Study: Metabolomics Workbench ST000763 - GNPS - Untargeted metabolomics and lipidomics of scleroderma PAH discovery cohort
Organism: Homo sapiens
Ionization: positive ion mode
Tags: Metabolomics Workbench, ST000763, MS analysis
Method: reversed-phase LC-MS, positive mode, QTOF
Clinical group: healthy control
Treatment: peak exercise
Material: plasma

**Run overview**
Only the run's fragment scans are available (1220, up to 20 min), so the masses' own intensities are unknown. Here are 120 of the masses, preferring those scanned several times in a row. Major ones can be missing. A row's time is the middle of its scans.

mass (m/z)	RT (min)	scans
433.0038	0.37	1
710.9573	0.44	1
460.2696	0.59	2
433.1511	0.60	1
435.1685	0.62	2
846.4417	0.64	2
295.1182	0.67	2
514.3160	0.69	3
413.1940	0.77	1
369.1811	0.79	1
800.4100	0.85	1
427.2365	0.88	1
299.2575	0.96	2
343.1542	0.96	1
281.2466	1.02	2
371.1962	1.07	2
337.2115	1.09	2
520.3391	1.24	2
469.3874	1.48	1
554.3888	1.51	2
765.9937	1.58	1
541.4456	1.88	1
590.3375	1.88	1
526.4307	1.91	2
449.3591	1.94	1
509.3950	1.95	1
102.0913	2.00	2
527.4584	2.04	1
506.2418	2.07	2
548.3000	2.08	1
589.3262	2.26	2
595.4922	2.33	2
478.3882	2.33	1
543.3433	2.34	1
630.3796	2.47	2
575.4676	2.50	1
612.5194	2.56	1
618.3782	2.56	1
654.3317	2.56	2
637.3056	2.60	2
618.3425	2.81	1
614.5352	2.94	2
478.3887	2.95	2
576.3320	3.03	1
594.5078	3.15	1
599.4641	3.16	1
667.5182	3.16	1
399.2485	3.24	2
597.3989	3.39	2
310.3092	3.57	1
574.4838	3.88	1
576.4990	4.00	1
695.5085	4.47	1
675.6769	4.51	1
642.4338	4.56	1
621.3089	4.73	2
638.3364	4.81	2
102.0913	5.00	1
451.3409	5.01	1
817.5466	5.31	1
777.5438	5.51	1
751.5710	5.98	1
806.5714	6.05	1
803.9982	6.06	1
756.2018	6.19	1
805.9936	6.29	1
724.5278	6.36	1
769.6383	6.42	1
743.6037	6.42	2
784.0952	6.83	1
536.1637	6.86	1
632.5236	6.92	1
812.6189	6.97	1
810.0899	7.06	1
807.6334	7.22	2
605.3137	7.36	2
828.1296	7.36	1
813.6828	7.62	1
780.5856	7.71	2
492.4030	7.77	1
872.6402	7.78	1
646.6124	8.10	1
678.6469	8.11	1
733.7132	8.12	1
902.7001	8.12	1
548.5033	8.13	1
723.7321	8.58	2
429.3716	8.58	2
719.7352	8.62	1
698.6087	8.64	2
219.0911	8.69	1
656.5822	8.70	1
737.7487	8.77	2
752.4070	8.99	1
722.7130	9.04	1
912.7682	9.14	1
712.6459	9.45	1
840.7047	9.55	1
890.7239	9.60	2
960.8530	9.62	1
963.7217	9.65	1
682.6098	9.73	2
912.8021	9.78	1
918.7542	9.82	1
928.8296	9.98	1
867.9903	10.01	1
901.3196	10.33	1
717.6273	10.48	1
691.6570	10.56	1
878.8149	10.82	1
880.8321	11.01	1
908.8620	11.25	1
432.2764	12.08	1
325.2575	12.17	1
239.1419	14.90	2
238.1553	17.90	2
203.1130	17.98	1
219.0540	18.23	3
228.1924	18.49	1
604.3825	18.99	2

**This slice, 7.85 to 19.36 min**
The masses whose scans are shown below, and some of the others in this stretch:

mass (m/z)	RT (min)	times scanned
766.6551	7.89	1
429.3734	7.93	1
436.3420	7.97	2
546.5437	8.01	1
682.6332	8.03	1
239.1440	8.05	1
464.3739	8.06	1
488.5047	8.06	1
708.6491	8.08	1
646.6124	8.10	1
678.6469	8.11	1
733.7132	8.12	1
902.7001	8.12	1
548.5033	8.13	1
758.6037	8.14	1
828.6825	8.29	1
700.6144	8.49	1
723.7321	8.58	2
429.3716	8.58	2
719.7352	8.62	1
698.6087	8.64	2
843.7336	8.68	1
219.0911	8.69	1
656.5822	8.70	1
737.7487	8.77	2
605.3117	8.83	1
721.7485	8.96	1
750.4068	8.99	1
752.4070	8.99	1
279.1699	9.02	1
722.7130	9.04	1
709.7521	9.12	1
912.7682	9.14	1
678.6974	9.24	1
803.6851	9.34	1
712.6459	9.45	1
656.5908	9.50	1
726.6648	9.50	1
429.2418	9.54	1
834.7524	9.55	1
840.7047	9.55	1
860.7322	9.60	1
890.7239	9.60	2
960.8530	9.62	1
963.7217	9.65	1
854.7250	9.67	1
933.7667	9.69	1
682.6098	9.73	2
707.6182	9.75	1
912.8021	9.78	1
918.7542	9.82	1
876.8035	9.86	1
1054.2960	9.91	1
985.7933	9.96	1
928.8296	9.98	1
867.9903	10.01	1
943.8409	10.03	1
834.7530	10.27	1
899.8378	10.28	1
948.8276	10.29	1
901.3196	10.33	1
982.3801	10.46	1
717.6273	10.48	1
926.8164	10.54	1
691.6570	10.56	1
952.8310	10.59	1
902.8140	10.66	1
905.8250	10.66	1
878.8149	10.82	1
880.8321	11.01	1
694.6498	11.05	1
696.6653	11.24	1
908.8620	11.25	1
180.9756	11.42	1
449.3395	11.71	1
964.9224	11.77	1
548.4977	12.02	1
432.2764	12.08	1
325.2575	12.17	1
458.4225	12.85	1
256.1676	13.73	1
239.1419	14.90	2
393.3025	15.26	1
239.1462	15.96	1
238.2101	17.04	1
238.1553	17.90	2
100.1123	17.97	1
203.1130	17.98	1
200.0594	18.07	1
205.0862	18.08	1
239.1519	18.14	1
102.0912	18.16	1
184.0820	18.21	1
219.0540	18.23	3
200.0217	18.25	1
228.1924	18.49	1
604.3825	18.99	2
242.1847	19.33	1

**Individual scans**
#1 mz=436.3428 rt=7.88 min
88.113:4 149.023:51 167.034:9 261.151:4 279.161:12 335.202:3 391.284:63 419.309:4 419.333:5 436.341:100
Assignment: Likely formula C26H42O4 ([M+NH4]+, ion C26H46NO4+). This scan alone may not settle the call. Confidence 0.85.
Fragment ions:
- 436.341 C26H46NO4+ (precursor)
- 391.284 C24H39O4+
- 279.161 C16H23O4+
- 167.034 C8H7O4+
- 149.023 C8H5O3+

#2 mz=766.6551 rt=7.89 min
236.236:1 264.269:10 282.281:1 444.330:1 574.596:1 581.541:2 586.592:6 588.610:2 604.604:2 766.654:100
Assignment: Ion formula C46H88NO7+; adduct and structure open. Confidence 0.96.
Fragment ions:
- 766.654 C46H88NO7+ (precursor)
- 604.604 C40H78NO2+
- 588.610 C40H78NO+
- 586.592 C40H76NO+
- 574.596 C39H76NO+
- 444.330 C24H46NO6+
- 264.269 C18H34N+

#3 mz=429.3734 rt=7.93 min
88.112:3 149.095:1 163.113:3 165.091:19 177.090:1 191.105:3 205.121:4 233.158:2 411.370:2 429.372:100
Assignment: Ion formula C29H49O2+; adduct and structure open. This scan alone may not settle the call. Confidence 0.97.
Fragment ions:
- 429.372 C29H49O2+ (precursor)
- 165.091 C10H13O2+
- 149.095 C10H13O+
Candidates for C29H48O2 [M+H]+, with the chance of each:
- Cc1c(C)c2c(c(C)c1O)C=CC(C)(CCCC(C)CCCC(C)CCCC(C)C)O2, p=0.24
- C=C(C)C(CCC(C)CCCC(C)C)CCC1(C)CCc2c(C)c(O)c(C)c(C)c2O1, p=0.04
- none of these, p=0.72

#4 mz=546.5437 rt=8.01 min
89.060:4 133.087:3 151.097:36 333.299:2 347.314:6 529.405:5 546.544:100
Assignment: Low-mass fragments fit 133.087 C6H13O3+, 89.060 C4H9O2+.

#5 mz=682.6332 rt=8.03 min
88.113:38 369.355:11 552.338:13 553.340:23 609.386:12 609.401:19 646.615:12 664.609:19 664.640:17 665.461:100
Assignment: Ion formula probably C42H84NO5+.

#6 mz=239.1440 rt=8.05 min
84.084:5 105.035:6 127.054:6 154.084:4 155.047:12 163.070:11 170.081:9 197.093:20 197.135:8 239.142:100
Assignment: Low-mass fragments fit 127.054 C10H7+.

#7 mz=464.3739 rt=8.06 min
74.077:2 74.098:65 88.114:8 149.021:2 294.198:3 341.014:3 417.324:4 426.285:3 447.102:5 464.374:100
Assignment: Ion formula probably C28H50NO4+. This scan alone may not settle the call.

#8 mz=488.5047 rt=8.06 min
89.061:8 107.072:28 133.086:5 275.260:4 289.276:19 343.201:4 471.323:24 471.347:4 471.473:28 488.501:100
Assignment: Ion formula probably C30H66NO3+. This scan alone may not settle the call.

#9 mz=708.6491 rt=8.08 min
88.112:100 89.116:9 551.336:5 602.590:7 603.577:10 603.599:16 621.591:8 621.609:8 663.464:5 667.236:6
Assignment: Formula candidates: C44H86NO5+ 0.91. Assuming C44H86NO5+: assigned product ions: 602.590 C40H76NO2+, 88.112 C5H14N+.

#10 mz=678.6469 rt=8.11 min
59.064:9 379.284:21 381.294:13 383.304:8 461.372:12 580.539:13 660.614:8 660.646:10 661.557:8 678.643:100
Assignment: Reads as inorganic or metal-containing ion. This scan alone may not settle the call. Confidence 0.76.

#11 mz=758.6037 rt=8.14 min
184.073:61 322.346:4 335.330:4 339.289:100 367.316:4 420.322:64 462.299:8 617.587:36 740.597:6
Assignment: Ion formula C43H85NO7P+; adduct and structure open. Confidence 0.99.
Fragment ions:
- 740.597 C43H83NO6P+
- 617.587 C41H77O3+
- 462.299 C23H45NO6P+
- 420.322 C26H44O4+•
- 339.289 C21H39O3+
- 335.330 C23H43O+
- 322.346 C22H44N+
- 184.073 C5H15NO4P+

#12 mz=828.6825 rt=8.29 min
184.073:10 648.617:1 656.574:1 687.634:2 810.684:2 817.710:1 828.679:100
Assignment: ether phosphatidylcholine; PC O-40:2; C48H94NO7P; [M+H]+.
Fragment ions:
- 828.679 C48H95NO7P+ (precursor)
- 656.574 C39H79NO4P+
- 184.073 C5H15NO4P+

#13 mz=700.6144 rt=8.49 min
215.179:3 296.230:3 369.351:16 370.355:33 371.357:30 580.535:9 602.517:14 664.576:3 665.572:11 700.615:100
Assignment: Ion formula probably C45H80NO4+. What was isolated is the M+2 isotope of that ion. Confidence 0.84.

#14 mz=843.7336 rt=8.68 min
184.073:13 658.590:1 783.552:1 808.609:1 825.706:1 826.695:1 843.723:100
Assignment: SM 44:1;O2, C49H99N2O6P, [M+H]+; sphingomyelin by its class-specific fragments. Sum composition; the individual chains are not resolved.
Fragment ions:
- 843.723 C49H100N2O6P+ (precursor)
- 658.590 C39H81NO4P+
- 184.073 C5H15NO4P+

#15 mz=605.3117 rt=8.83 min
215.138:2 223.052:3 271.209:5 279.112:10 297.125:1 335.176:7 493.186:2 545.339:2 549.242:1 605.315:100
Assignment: [M+H]+ of C33H50O6P2, probably Bis (2,4-di-tert-butylphenyl) pentaerythritol diphosphite, CC(C)(C)c1ccc(OP2OCC3(CO2)COP(Oc2ccc(C(C)(C)C)cc2C(C)(C)C)OC3)c(C(C)(C)C)c1. Confidence 0.74.
Fragment ions:
- 605.315 C33H51O6P2+ (precursor)
- 279.112 C8H25O6P2+
- 223.052 C11H12O3P+
Candidates for C33H50O6P2 [M+H]+, with the chance of each:
- Bis (2,4-di-tert-butylphenyl) pentaerythritol diphosphite, CC(C)(C)c1ccc(OP2OCC3(CO2)COP(Oc2ccc(C(C)(C)C)cc2C(C)(C)C)OC3)c(C(C)(C)C)c1, p=0.74
- none of these, p=0.26

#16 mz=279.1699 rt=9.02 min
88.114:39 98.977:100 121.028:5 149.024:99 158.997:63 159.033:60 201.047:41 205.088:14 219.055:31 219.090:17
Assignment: Ion formula probably C15H23N2O3+. The call may need more than this one scan. Some main peaks are unassigned, so the spectrum may be mixed.

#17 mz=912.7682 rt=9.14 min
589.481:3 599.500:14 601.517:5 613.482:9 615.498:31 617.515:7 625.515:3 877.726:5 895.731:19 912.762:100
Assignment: Ion formula C57H102NO7+; adduct and structure open. Confidence 1.00.
Fragment ions:
- 912.762 C57H102NO7+ (precursor)
- 877.726 C57H97O6+
- 617.515 C39H69O5+
- 615.498 C39H67O5+
- 613.482 C39H65O5+
- 601.517 C39H69O4+
- 589.481 C37H65O5+

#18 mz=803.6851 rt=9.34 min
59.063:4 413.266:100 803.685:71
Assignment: Ion formula C49H91N2O6+; adduct and structure open. This ion alone may not settle the call. Confidence 0.91.
Fragment ions:
- 803.685 C49H91N2O6+ (precursor)
- 413.266 C21H37N2O6+

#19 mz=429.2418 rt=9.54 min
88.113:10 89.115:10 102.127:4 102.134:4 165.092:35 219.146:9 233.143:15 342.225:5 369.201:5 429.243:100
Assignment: Low-mass fragments fit 88.113 C5H14N+.

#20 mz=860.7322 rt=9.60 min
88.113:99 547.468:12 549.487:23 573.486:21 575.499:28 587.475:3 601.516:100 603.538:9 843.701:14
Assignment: Ion formula C53H98NO7+; adduct and structure open. This scan alone may not settle the call.

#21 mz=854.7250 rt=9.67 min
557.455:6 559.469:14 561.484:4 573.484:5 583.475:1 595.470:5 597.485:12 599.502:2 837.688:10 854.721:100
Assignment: Ion formula C54H96NO6+; adduct and structure open.

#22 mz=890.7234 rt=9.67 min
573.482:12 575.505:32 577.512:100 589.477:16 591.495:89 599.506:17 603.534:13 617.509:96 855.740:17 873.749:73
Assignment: Ion formula C57H96NO6+; adduct and structure open. This scan alone may not settle the call.

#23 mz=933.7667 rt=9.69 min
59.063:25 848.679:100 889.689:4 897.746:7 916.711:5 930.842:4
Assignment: Ion formula probably C59H101N2O6+. This ion alone may not settle the call. Confidence 0.63.
Fragment ions:
- 897.746 C59H97N2O4+
- 848.679 C54H90NO6+

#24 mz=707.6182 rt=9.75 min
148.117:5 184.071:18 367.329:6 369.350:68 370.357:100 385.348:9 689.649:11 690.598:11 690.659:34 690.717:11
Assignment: Ion formula C47H80NO3+; adduct and structure open. What was isolated is the M+1 isotope of that ion.

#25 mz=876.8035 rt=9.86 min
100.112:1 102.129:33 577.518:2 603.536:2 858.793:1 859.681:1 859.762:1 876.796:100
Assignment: Ion formula probably C55H106NO6+. This scan alone may not settle the call. Confidence 0.88.
Fragment ions:
- 876.796 C55H106NO6+ (precursor)
- 603.536 C39H71O4+
- 577.518 C37H69O4+

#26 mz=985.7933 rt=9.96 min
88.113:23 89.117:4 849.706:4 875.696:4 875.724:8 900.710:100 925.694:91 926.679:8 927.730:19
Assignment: Ion formula probably C63H105N2O6+. This ion alone may not settle the call. Confidence 0.80.
Fragment ions:
- 927.730 C60H97NO6+•
- 900.710 C58H94NO6+
- 875.696 C60H91O4+
- 88.113 C5H14N+

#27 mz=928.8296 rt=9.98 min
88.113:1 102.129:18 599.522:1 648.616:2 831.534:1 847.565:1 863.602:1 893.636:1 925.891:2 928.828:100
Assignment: Ion formula probably C59H110NO6+. This scan alone may not settle the call. Confidence 0.86.
Fragment ions:
- 928.828 C59H110NO6+ (precursor)
- 599.522 C36H71O6+

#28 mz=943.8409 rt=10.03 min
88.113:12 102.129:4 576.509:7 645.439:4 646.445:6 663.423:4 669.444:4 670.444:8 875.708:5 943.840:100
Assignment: Ion formula C59H111N2O6+; adduct and structure open. This ion alone may not settle the call.

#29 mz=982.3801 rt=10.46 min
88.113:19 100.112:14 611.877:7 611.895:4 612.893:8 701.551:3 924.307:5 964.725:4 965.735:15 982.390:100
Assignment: Low-mass fragments fit 100.112 C6H14N+, 88.113 C5H14N+.

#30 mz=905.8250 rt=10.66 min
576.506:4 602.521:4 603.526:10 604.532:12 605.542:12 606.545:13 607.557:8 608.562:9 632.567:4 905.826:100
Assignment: Ion formula probably C56H109N2O6+. This ion alone may not settle the call. Confidence 0.83.
Fragment ions:
- 905.826 C56H109N2O6+ (precursor)
- 608.562 C38H74NO4+
- 606.545 C38H72NO4+
- 605.542 C38H71NO4+•
- 604.532 C38H70NO4+
- 603.526 C38H69NO4+•

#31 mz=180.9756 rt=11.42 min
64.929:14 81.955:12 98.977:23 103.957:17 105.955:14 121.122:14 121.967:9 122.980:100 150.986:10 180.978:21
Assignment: Reads as inorganic or metal-containing ion. Confidence 0.80.

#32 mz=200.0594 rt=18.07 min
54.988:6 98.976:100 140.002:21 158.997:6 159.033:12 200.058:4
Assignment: Likely calcium adduct ion: CaC7H14NO3+. Confidence 0.58.

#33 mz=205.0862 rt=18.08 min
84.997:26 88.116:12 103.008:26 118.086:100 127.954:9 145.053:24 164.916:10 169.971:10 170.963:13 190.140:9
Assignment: Likely calcium adduct ion: CaC6H17N2O3+. This scan alone may not settle the call. Confidence 0.68.

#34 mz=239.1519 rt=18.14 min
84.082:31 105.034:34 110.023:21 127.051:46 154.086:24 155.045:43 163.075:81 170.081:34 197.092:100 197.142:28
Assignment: Mass differences fit C2H2O to 197.142. Low-mass fragments fit 110.023 C5H4NO2+.

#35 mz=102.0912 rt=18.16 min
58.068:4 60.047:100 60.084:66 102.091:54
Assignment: Ion formula probably C5H12NO+.

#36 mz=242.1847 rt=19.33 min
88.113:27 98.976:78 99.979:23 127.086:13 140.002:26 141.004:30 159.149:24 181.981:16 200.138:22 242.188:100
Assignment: Mass differences fit C3H6 to 200.138. Low-mass fragments fit 88.113 C5H14N+.

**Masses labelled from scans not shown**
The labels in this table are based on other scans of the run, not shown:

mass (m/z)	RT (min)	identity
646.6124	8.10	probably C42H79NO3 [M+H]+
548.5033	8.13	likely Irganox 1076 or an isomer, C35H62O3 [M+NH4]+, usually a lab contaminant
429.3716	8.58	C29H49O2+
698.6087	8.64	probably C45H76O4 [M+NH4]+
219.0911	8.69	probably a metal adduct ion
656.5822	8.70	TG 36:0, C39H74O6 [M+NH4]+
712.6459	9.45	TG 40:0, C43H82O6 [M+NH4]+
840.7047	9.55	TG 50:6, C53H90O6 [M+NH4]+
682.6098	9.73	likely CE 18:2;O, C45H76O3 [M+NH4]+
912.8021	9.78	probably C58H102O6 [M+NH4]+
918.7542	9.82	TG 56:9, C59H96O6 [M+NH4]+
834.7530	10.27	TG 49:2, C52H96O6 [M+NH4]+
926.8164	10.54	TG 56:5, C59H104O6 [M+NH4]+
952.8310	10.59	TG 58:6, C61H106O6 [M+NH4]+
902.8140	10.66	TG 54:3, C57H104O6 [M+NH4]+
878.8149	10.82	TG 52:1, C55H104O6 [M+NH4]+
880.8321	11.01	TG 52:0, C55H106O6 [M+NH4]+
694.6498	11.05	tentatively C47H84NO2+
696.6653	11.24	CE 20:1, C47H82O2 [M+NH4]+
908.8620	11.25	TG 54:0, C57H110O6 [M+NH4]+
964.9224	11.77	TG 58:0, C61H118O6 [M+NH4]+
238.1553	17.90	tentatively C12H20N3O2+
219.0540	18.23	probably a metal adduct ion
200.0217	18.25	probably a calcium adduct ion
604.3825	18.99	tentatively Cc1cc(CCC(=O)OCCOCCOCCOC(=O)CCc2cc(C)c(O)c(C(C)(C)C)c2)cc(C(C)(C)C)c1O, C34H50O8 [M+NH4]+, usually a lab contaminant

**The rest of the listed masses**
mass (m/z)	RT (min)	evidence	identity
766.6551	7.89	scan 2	C46H88NO7+
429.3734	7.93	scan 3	probably C29H49O2+
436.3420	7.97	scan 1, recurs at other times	probably C26H42O4 [M+NH4]+ (perhaps background, or a peak's tail)
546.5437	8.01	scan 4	unassigned
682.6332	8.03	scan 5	tentatively C42H84NO5+
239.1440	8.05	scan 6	unassigned
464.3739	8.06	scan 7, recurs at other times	tentatively C28H50NO4+ (perhaps background, or a peak's tail)
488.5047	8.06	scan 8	tentatively C30H66NO3+
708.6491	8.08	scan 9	unassigned
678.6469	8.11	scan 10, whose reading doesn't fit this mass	unassigned
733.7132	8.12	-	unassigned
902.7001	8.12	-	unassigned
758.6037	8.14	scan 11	C43H85NO7P+
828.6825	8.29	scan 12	PC O-40:2, C48H94NO7P [M+H]+
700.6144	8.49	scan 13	perhaps an isotope peak of C45H80NO4+
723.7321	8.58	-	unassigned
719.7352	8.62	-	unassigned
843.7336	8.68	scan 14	SM 44:1;O2, C49H99N2O6P [M+H]+
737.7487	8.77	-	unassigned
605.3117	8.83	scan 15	likely Bis (2,4-di-tert-butylphenyl) pentaerythritol diphosphite, C33H50O6P2 [M+H]+, usually a lab contaminant
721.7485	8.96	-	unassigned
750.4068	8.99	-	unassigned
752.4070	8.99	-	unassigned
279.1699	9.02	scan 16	tentatively C15H23N2O3+ (the spectrum may be mixed)
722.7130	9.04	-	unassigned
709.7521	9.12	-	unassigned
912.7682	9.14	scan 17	C57H102NO7+
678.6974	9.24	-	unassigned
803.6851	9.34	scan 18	probably C49H91N2O6+
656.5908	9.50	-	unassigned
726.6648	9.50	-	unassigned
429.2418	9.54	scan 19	unassigned
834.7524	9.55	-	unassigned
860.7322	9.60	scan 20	probably C53H98NO7+
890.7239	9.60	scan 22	probably C57H96NO6+
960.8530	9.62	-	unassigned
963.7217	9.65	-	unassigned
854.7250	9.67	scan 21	probably C54H96NO6+
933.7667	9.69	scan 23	tentatively C59H101N2O6+
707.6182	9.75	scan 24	perhaps an isotope peak of C47H80NO3+
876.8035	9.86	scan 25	tentatively C55H106NO6+
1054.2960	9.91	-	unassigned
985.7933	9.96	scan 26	tentatively C63H105N2O6+
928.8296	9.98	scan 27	tentatively C59H110NO6+
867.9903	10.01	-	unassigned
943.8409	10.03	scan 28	probably C59H111N2O6+
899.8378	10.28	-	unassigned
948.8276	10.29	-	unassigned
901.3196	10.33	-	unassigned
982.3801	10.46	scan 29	unassigned
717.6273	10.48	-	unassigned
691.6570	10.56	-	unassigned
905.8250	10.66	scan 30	tentatively C56H109N2O6+
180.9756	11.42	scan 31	probably an inorganic or metal-containing ion
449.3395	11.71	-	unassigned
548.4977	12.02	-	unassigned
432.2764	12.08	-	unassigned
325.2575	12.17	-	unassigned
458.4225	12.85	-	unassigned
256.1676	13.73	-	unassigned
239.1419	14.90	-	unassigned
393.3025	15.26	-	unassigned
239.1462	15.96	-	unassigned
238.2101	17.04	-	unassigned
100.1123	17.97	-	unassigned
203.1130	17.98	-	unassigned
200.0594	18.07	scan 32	probably a calcium adduct ion
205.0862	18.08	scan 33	probably a calcium adduct ion
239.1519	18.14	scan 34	unassigned
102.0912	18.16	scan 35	tentatively C5H12NO+
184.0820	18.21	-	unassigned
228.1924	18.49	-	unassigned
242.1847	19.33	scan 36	unassigned